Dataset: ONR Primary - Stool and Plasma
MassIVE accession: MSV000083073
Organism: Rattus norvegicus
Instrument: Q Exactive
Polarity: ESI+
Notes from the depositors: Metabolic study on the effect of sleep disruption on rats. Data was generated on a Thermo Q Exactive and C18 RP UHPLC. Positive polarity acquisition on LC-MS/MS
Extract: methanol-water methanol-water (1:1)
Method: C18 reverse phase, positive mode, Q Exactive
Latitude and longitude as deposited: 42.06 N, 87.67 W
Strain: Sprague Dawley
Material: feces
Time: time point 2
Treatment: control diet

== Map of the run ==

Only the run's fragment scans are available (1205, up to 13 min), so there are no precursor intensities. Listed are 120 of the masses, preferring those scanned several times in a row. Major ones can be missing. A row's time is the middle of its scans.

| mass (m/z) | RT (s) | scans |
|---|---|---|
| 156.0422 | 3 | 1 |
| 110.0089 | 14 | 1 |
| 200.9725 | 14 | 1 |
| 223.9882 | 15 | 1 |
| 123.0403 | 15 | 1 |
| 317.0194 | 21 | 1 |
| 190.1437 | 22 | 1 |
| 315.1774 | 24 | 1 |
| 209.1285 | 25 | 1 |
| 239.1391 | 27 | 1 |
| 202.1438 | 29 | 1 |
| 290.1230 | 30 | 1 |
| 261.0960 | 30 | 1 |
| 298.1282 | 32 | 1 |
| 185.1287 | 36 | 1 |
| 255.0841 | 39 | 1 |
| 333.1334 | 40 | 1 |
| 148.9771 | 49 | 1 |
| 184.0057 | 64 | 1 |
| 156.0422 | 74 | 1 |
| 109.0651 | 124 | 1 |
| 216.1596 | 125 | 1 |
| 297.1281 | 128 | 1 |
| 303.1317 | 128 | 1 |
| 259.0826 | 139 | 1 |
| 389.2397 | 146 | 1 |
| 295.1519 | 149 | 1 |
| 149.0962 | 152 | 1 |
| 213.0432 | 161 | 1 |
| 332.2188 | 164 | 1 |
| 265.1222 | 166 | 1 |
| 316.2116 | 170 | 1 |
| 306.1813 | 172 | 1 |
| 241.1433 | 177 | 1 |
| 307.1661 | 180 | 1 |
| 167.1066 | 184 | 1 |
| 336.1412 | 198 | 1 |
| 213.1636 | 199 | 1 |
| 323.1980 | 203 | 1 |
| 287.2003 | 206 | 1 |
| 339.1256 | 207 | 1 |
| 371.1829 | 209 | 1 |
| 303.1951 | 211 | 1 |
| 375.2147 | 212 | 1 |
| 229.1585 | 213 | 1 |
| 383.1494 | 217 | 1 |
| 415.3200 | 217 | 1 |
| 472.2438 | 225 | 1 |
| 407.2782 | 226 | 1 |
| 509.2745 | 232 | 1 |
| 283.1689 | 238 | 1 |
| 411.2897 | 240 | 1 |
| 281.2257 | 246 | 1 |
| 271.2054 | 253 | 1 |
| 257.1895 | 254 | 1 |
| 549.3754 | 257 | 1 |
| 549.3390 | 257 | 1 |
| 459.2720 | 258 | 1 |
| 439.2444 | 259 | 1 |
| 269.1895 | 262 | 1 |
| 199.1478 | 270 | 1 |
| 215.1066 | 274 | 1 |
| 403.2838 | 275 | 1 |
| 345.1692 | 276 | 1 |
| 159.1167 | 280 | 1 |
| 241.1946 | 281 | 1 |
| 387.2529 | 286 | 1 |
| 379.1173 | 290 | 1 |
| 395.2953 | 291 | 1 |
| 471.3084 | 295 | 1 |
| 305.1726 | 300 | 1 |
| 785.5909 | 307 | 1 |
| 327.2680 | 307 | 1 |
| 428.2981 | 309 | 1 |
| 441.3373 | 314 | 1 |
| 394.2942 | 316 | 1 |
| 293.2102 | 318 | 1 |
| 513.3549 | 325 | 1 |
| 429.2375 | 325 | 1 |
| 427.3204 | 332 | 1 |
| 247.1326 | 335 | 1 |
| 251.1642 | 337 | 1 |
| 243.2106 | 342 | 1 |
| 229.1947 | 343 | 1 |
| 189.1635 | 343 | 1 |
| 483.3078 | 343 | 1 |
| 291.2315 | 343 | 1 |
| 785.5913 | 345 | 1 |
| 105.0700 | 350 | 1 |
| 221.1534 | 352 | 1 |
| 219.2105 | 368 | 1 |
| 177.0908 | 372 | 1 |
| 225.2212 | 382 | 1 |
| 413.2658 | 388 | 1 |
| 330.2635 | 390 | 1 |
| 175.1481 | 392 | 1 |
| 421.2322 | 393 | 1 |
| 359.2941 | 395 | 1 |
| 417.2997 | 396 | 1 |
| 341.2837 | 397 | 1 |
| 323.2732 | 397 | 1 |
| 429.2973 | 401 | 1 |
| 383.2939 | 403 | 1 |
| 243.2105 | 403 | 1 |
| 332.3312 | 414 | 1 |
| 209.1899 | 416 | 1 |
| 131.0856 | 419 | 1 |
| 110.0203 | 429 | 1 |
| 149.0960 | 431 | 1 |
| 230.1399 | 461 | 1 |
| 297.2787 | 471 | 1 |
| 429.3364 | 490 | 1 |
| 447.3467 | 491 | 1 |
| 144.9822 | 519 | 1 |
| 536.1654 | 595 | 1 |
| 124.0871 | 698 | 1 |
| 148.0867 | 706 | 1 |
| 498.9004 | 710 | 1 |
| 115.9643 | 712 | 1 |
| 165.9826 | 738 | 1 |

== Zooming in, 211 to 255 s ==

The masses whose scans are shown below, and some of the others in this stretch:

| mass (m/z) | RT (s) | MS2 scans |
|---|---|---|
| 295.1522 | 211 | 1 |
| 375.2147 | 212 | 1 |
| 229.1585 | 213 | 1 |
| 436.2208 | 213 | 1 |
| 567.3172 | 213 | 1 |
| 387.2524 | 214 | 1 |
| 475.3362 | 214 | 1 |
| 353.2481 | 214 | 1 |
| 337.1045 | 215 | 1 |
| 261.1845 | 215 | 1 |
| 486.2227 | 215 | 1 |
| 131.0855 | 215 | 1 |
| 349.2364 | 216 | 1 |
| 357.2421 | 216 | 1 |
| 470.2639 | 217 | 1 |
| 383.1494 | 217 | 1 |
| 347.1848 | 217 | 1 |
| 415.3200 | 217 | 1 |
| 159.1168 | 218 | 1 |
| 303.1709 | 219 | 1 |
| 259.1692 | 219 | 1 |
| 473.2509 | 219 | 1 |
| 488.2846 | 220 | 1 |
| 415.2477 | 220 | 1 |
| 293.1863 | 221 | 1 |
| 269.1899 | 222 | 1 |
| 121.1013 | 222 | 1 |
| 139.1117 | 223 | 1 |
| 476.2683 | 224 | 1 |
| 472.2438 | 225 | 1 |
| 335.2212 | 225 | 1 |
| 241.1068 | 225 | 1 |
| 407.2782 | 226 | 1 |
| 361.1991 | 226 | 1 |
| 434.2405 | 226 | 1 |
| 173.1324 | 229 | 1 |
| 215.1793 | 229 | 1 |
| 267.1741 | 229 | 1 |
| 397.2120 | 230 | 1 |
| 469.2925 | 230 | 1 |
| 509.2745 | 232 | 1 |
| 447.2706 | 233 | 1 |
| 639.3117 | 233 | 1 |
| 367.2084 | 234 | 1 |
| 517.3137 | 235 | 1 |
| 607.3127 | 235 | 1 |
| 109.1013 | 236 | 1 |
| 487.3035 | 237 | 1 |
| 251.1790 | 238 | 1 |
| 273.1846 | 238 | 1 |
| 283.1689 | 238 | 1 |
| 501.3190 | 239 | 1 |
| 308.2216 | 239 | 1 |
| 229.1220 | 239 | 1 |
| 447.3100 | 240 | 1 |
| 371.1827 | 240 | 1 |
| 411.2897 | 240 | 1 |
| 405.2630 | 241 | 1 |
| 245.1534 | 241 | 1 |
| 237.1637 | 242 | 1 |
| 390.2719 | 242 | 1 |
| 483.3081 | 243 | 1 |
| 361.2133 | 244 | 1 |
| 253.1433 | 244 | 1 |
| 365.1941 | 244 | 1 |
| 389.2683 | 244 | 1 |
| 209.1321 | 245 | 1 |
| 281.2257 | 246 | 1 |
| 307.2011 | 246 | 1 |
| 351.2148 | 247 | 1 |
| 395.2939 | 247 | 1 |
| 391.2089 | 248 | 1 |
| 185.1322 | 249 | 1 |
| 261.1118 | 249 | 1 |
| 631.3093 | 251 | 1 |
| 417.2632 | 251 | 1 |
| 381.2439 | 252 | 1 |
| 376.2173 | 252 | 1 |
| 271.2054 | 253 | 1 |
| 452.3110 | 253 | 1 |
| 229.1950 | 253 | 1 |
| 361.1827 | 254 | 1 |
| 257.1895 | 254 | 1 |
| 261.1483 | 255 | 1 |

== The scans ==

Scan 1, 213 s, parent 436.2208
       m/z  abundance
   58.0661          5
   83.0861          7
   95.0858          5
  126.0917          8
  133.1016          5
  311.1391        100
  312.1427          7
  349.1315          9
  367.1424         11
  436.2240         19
By mass alone: 133.1016 C10H13+, 126.0917 C7H12NO+, 95.0858 C7H11+, 83.0861 C6H11+. Formula: undetermined. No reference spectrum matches.

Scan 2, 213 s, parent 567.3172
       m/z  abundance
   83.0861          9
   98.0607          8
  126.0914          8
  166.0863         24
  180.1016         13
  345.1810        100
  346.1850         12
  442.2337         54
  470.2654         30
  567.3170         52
By mass alone: 126.0914 C7H12NO+, 98.0607 C5H8NO+, 83.0861 C6H11+. Formula candidates: C31H43N4O6+ 0.14. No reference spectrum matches.

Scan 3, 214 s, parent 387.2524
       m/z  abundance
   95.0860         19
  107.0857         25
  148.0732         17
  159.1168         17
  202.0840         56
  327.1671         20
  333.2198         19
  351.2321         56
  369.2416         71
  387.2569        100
Mass differences fit 2 H2O to 351.2321. By mass alone: 159.1168 C12H15+, 107.0857 C8H11+, 95.0860 C7H11+. Formula: undetermined. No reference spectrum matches.

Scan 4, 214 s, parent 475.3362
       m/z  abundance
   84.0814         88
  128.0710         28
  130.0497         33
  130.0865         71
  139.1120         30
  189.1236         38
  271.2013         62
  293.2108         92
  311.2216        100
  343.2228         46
Best ion formula, uncertain: C24H47N2O7+. (p = 0.59).
Peak assignments:
m/z 84.0814 C5H10N+
m/z 128.0710 C6H10NO2+
m/z 130.0497 C5H8NO3+
m/z 130.0865 C6H12NO2+
m/z 139.1120 C9H15O+
m/z 189.1236 C8H17N2O3+
m/z 271.2013 C14H27N2O3+
m/z 311.2216 C18H31O4+ loss of C6H16N2O3
m/z 343.2228 C17H31N2O5+ loss of C7H16O2

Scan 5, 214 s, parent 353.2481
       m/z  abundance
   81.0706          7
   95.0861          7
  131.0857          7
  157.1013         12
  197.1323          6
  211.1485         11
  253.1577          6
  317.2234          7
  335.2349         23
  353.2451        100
By mass alone: 157.1013 C12H13+, 131.0857 C10H11+, 95.0861 C7H11+. Formula: undetermined. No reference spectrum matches.

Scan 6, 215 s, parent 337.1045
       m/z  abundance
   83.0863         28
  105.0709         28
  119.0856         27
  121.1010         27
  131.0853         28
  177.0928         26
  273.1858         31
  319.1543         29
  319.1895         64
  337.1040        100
Composition C18H18NaO5+; not identified further. Another ion of the same compound would help confirm this. (p = 0.98).
Peak assignments:
m/z 83.0863 C6H11+
m/z 105.0709 C8H9+
m/z 119.0856 C9H11+
m/z 121.1010 C9H13+
m/z 131.0853 C10H11+
m/z 337.1040 C18H18NaO5+ precursor

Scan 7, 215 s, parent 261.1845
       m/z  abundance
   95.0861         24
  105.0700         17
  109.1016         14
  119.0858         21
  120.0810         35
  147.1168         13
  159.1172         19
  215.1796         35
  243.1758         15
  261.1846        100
Mass differences fit H2O to 243.1758, CH2O2 to 215.1796. By mass alone: 159.1172 C12H15+, 147.1168 C11H15+, 119.0858 C9H11+, 109.1016 C8H13+, 105.0700 C8H9+, 95.0861 C7H11+. Formula: undetermined. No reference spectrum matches.

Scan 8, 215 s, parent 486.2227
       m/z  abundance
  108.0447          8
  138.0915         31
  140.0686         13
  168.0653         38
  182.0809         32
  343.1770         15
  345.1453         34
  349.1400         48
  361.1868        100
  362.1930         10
By mass alone: 138.0915 C8H12NO+, 108.0447 C6H6NO+. Formula: undetermined. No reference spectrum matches.

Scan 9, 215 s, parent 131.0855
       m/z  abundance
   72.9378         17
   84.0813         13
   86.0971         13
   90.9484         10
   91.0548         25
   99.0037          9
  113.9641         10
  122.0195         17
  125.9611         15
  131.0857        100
By mass alone: 91.0548 C7H7+. Formula: undetermined. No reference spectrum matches.

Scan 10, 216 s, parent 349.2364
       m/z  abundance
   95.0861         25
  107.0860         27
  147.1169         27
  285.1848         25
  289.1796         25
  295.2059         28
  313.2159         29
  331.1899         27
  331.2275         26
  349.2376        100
Composition C21H33O4+; not identified further. (p = 1.00). Class: Steroids and steroid derivatives.
Peak assignments:
m/z 95.0861 C7H11+
m/z 107.0860 C8H11+
m/z 147.1169 C11H15+
m/z 285.1848 C19H25O2+
m/z 289.1796 C18H25O3+ loss of C3H8O
m/z 295.2059 C21H27O+ loss of 3 H2O
m/z 331.2275 C21H31O3+ loss of H2O
m/z 349.2376 C21H33O4+ precursor

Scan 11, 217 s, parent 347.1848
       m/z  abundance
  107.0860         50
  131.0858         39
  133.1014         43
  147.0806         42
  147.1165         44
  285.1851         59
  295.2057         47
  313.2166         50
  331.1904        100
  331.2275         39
Composition C20H27O5+; not identified further. (p = 0.92).
Peak assignments:
m/z 107.0860 C8H11+
m/z 131.0858 C10H11+
m/z 133.1014 C10H13+
m/z 147.0806 C10H11O+
m/z 147.1165 C11H15+
m/z 285.1851 C19H25O2+ loss of CH2O3

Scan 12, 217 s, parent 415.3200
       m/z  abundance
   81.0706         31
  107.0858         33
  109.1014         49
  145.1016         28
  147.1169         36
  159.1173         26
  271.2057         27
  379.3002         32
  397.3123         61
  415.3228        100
Composition C27H43O3+; not identified further. (p = 1.00).
Peak assignments:
m/z 81.0706 C6H9+
m/z 107.0858 C8H11+
m/z 109.1014 C8H13+
m/z 145.1016 C11H13+
m/z 147.1169 C11H15+
m/z 159.1173 C12H15+
m/z 271.2057 C19H27O+ loss of C8H16O2
m/z 379.3002 C27H39O+ loss of 2 H2O
m/z 415.3228 C27H43O3+ precursor

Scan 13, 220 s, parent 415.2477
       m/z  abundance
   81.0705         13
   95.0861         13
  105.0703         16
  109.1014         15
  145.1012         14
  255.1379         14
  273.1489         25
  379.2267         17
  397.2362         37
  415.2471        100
Composition C25H35O5+; not identified further. (p = 0.98).
Peak assignments:
m/z 81.0705 C6H9+
m/z 95.0861 C7H11+
m/z 105.0703 C8H9+
m/z 109.1014 C8H13+
m/z 145.1012 C11H13+
m/z 255.1379 C17H19O2+ loss of C8H16O3
m/z 273.1489 C17H21O3+ loss of C8H14O2
m/z 379.2267 C25H31O3+ loss of 2 H2O
m/z 415.2471 C25H35O5+ precursor

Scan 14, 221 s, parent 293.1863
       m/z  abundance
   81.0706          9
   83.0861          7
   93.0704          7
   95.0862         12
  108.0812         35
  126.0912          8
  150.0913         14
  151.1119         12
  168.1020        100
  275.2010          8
Composition C16H25N2O3+; not identified further. This scan alone may not settle the call. (p = 0.94).
Peak assignments:
m/z 81.0706 C6H9+
m/z 83.0861 C6H11+
m/z 93.0704 C7H9+
m/z 95.0862 C7H11+ loss of C9H14N2O3
m/z 108.0812 C7H10N+ loss of C9H15NO3
m/z 126.0912 C7H12NO+ loss of C9H13NO2
m/z 150.0913 C9H12NO+ loss of C7H13NO2
m/z 151.1119 C10H15O+ loss of C6H10N2O2
m/z 168.1020 C9H14NO2+ loss of C7H11NO

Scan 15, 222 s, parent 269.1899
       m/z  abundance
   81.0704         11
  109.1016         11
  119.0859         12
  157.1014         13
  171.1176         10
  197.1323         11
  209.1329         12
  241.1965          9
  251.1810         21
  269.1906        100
Mass differences fit H2O to 251.1810, CO to 241.1965. By mass alone: 171.1176 C13H15+, 157.1014 C12H13+, 119.0859 C9H11+, 109.1016 C8H13+, 81.0704 C6H9+. Formula: undetermined. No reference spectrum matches.

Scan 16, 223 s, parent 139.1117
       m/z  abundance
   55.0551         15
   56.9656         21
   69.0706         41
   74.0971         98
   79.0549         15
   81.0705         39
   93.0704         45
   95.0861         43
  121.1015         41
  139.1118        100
Composition C9H15O+; not identified further. (p = 1.00).
Peak assignments:
m/z 55.0551 C4H7+ loss of C5H8O
m/z 69.0706 C5H9+ loss of C4H6O
m/z 79.0549 C6H7+ loss of C3H8O
m/z 81.0705 C6H9+ loss of C3H6O
m/z 93.0704 C7H9+ loss of C2H6O
m/z 95.0861 C7H11+ loss of C2H4O
m/z 121.1015 C9H13+ loss of H2O
m/z 139.1118 C9H15O+ precursor

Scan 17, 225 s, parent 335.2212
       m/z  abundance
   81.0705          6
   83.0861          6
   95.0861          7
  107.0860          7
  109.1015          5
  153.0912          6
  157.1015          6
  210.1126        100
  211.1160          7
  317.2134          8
Ion C20H31O4+, likely [M+H]+ of C20H30O4; structure open. Some main peaks are unassigned, so the spectrum may be mixed.

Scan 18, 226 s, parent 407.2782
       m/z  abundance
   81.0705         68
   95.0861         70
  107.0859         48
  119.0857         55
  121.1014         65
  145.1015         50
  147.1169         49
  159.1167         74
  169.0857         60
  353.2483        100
Ion C24H39O5+, likely [M+H]+ of C24H38O5; structure open. (p = 0.80).
Peak assignments:
m/z 81.0705 C6H9+
m/z 95.0861 C7H11+
m/z 107.0859 C8H11+
m/z 119.0857 C9H11+
m/z 121.1014 C9H13+
m/z 145.1015 C11H13+
m/z 147.1169 C11H15+
m/z 159.1167 C12H15+
m/z 169.0857 C9H13O3+
m/z 353.2483 C24H33O2+ loss of 3 H2O

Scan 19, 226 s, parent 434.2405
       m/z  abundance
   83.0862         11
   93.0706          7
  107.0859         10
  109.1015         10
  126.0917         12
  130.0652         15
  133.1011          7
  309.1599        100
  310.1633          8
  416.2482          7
By mass alone: 133.1011 C10H13+, 130.0652 C9H8N+, 126.0917 C7H12NO+, 109.1015 C8H13+, 107.0859 C8H11+, 93.0706 C7H9+, 83.0862 C6H11+. Formula: undetermined. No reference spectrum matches.

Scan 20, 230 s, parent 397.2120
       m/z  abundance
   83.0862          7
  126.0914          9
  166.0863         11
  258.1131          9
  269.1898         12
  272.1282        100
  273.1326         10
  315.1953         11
Formula candidates: C23H29N2O4+ 0.68. Top candidate: [M+H]+ of C23H28N2O4. If C23H29N2O4+: peaks explained: 315.1953 C20H27O3+, 272.1282 C16H18NO3+, 269.1898 C19H25O+, 258.1131 C15H16NO3+, 166.0863 C9H12NO2+, 126.0914 C7H12NO+, 83.0862 C6H11+. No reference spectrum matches.

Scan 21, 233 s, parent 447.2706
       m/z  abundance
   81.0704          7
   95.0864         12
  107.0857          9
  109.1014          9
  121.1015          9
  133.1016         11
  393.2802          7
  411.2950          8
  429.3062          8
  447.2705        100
Ion C24H40NaO6+, likely [M+Na]+ of C24H40O6; structure open. (p = 0.86).
Peak assignments:
m/z 81.0704 C6H9+
m/z 95.0864 C7H11+
m/z 107.0857 C8H11+
m/z 109.1014 C8H13+
m/z 121.1015 C9H13+
m/z 133.1016 C10H13+
m/z 447.2705 C24H40NaO6+ precursor

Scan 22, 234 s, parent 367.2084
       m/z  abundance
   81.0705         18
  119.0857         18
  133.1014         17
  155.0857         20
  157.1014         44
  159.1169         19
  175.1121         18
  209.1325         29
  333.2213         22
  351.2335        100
Best ion formula, uncertain: C18H32NaO6+. This scan alone may not settle the call. (p = 0.75).
Peak assignments:
m/z 81.0705 C6H9+
m/z 119.0857 C9H11+
m/z 133.1014 C10H13+
m/z 155.0857 C12H11+
m/z 157.1014 C12H13+
m/z 159.1169 C12H15+
m/z 175.1121 C12H15O+
m/z 209.1325 C16H17+

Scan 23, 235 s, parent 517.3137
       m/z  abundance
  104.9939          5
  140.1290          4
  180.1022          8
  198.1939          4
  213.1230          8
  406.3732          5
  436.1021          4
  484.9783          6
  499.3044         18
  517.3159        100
Best ion formula, uncertain: C28H46NaO7+. This scan alone may not settle the call.

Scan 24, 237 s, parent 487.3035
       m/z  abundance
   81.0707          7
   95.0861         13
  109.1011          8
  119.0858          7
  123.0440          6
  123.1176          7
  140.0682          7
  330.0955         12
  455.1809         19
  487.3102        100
By mass alone: 123.0440 C7H7O2+, 119.0858 C9H11+, 109.1011 C8H13+, 95.0861 C7H11+. Formula: undetermined. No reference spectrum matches.

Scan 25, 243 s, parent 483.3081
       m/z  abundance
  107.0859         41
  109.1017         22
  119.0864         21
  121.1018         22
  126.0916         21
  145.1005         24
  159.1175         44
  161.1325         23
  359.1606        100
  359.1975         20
By mass alone: 161.1325 C12H17+, 159.1175 C12H15+, 126.0916 C7H12NO+, 121.1018 C9H13+, 109.1017 C8H13+, 107.0859 C8H11+. Formula: undetermined. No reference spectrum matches.

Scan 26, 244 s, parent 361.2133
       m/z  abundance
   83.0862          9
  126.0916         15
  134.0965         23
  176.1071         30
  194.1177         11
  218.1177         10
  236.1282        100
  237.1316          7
Best ion formula, uncertain: C23H30NaO2+. Another ion of the same compound would help confirm this. Some main peaks are unassigned, so the spectrum may be mixed.

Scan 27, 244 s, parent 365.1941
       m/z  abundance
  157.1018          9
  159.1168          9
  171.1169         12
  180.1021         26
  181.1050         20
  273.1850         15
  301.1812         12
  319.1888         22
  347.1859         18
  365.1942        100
Best ion formula, uncertain: C18H30NaO6+. Another ion of the same compound would help confirm this. (p = 0.50).
Peak assignments:
m/z 157.1018 C12H13+
m/z 159.1168 C12H15+
m/z 171.1169 C13H15+
m/z 273.1850 C18H25O2+
m/z 319.1888 C17H28NaO4+ loss of CH2O2
m/z 365.1942 C18H30NaO6+ precursor

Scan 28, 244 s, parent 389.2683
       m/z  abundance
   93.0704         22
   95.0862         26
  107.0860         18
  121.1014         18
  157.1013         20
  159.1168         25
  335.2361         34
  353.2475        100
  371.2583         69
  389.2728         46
Ion C24H37O4+, likely [M+H-2H2O]+ of C24H40O6; structure open. (p = 0.82).
Chance of each structure:
3beta,7alpha,12alpha-Trihydroxychol-5-en-24-oic Acid, CC(CCC(=O)O)C1CCC2C3C(O)C=C4CC(O)CCC4(C)C3CC(O)C12C as [M+H-H2O]+ (0.11)
CC(CCC(=O)O)C1CCC2C3C(O)C(O)C4CC(O)CCC4(C)C3CC(O)C12C as [M+H-2H2O]+ (0.05)
CC(CCC(=O)O)C1CCC2C3C(=O)C(O)C4CC(O)CCC4(C)C3CCC12C as [M+H-H2O]+ (0.04)
none of these (0.80)
Peak assignments:
m/z 93.0704 C7H9+
m/z 95.0862 C7H11+
m/z 107.0860 C8H11+
m/z 121.1014 C9H13+
m/z 157.1013 C12H13+
m/z 159.1168 C12H15+
m/z 353.2475 C24H33O2+ loss of 2 H2O
m/z 371.2583 C24H35O3+ loss of H2O
m/z 389.2728 C24H37O4+ precursor

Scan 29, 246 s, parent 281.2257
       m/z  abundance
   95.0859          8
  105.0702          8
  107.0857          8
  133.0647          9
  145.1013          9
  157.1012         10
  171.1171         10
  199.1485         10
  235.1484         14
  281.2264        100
Best ion formula, uncertain: C21H29+. (p = 0.70).
Peak assignments:
m/z 95.0859 C7H11+ loss of C14H18
m/z 105.0702 C8H9+ loss of C13H20
m/z 107.0857 C8H11+ loss of C13H18
m/z 145.1013 C11H13+ loss of C10H16
m/z 157.1012 C12H13+ loss of C9H16
m/z 171.1171 C13H15+ loss of C8H14
m/z 199.1485 C15H19+ loss of C6H10
m/z 281.2264 C21H29+ precursor

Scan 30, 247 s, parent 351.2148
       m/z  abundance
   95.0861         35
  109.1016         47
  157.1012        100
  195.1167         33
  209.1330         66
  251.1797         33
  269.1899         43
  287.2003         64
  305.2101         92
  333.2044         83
Mass differences fit H2O to 333.2044, CH2O2 to 305.2101, CH2O2 + H2O to 287.2003. By mass alone: 157.1012 C12H13+, 109.1016 C8H13+, 95.0861 C7H11+. Formula: undetermined. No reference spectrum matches.

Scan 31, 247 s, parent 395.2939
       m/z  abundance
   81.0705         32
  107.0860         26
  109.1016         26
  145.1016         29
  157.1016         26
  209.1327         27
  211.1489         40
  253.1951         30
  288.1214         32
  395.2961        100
Ion C27H39O2+, likely [M+H-2H2O]+ of C27H42O4; structure open. (p = 0.81). Class: Steroids and steroid derivatives.
Peak assignments:
m/z 81.0705 C6H9+
m/z 107.0860 C8H11+
m/z 109.1016 C8H13+
m/z 145.1016 C11H13+
m/z 157.1016 C12H13+
m/z 209.1327 C16H17+ loss of C11H22O2
m/z 211.1489 C16H19+ loss of C11H20O2
m/z 253.1951 C19H25+ loss of C8H14O2
m/z 395.2961 C27H39O2+ precursor

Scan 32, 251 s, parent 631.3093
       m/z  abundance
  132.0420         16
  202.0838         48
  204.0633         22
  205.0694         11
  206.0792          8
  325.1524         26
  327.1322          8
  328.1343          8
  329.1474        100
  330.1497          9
Best ion formula, uncertain: C33H44N4NaO7+. (p = 0.51).
Chance of each structure for C33H44N4O7 [M+Na]+:
CCC1=C(C)C(Cc2[nH]c(Cc3[nH]c(CC4NC(=O)C(C)=C4CCO)c(C)c3CCC(=O)O)c(CCC(=O)O)c2C)NC1=O (0.25)
none of these (0.75)
Peak assignments:
m/z 132.0420 C6H7NNaO+
m/z 202.0838 C10H13NNaO2+
m/z 204.0633 C9H11NNaO3+
m/z 206.0792 C9H13NNaO3+
m/z 327.1322 C16H20N2NaO4+
m/z 328.1343 C22H18NO2+

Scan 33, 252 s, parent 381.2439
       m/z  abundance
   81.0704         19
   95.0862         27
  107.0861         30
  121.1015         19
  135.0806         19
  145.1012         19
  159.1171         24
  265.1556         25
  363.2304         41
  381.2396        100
By mass alone: 159.1171 C12H15+, 145.1012 C11H13+, 135.0806 C9H11O+, 121.1015 C9H13+, 107.0861 C8H11+, 95.0862 C7H11+, 81.0704 C6H9+. Formula: undetermined. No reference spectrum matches.

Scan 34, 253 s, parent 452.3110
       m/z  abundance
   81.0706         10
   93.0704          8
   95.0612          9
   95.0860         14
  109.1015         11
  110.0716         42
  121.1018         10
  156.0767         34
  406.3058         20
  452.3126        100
Best ion formula, uncertain: C24H42N3O5+. (p = 0.55).
Peak assignments:
m/z 81.0706 C6H9+
m/z 93.0704 C7H9+
m/z 95.0612 C5H7N2+
m/z 95.0860 C7H11+
m/z 109.1015 C8H13+
m/z 110.0716 C5H8N3+
m/z 121.1018 C9H13+
m/z 156.0767 C6H10N3O2+
m/z 452.3126 C24H42N3O5+ precursor

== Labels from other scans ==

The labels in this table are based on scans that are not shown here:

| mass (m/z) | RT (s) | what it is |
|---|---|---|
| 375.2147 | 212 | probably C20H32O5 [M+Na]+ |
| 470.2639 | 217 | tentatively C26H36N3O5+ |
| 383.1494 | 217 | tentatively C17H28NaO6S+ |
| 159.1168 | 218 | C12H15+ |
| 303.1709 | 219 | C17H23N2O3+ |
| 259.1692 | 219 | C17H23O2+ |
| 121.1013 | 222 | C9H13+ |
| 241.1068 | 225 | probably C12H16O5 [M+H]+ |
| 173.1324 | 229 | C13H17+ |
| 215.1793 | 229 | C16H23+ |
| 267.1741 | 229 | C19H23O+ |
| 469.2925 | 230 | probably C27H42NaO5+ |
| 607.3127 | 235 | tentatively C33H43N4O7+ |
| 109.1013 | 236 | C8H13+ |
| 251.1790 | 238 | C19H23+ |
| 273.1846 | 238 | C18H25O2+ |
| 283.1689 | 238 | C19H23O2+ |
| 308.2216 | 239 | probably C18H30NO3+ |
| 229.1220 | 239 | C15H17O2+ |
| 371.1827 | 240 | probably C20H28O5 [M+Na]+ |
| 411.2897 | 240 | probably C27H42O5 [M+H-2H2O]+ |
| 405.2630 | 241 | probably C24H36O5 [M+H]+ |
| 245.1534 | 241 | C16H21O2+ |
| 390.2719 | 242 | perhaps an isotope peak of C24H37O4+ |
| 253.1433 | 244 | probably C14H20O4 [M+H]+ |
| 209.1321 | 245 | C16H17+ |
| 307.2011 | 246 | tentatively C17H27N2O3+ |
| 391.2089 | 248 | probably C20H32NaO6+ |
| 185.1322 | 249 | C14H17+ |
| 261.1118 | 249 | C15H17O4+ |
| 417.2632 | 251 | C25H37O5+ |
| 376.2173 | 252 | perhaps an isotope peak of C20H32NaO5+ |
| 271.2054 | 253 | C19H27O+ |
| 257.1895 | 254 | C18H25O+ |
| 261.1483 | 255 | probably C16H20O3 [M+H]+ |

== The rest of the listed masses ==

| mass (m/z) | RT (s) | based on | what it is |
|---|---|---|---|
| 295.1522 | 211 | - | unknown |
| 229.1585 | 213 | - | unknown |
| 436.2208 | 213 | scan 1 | unknown |
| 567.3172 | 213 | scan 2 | unknown |
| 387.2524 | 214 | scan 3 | unknown |
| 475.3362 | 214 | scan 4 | tentatively C24H47N2O7+ |
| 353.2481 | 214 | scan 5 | unknown |
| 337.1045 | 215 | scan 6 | probably C18H18NaO5+ |
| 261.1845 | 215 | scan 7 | unknown |
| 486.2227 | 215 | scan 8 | unknown |
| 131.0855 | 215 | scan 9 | unknown |
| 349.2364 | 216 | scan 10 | C21H33O4+ |
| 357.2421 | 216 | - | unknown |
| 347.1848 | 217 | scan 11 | C20H27O5+ |
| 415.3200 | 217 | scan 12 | C27H43O3+ |
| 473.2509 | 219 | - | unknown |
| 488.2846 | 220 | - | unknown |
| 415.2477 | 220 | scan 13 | C25H35O5+ |
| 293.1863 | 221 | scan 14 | probably C16H25N2O3+ |
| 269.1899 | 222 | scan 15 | unknown |
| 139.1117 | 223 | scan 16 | C9H15O+ |
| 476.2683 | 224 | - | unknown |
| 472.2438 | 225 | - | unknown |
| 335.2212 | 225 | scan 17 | probably C20H30O4 [M+H]+ (the spectrum may be mixed) |
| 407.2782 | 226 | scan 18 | probably C24H38O5 [M+H]+ |
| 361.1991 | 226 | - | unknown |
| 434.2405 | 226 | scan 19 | unknown |
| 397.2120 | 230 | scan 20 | unknown |
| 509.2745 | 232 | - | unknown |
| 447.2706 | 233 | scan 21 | probably C24H40O6 [M+Na]+ |
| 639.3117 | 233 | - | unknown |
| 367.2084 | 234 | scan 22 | tentatively C18H32NaO6+ |
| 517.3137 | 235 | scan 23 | tentatively C28H46NaO7+ |
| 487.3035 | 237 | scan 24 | unknown |
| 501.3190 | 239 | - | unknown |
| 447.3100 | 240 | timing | probably [M+H]+ of the molecule that gives 411.2897 (C27H42O5) |
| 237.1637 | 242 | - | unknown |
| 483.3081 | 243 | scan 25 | unknown |
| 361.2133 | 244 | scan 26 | tentatively C23H30NaO2+ (the spectrum may be mixed) |
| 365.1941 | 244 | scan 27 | tentatively C18H30NaO6+ |
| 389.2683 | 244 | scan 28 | probably C24H40O6 [M+H-2H2O]+ |
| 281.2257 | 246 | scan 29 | tentatively C21H29+ |
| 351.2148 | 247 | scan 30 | unknown |
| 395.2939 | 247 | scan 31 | probably C27H42O4 [M+H-2H2O]+ |
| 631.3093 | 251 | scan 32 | tentatively C33H44N4NaO7+ |
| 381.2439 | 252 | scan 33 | unknown |
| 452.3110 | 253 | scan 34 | tentatively C24H42N3O5+ |
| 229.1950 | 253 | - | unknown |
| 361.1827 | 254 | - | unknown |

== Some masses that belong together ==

- At 240 s, 2 masses probably come from one molecule, C27H42O5: 411.2897 [M+H-2H2O]+ and 447.3100 [M+H]+.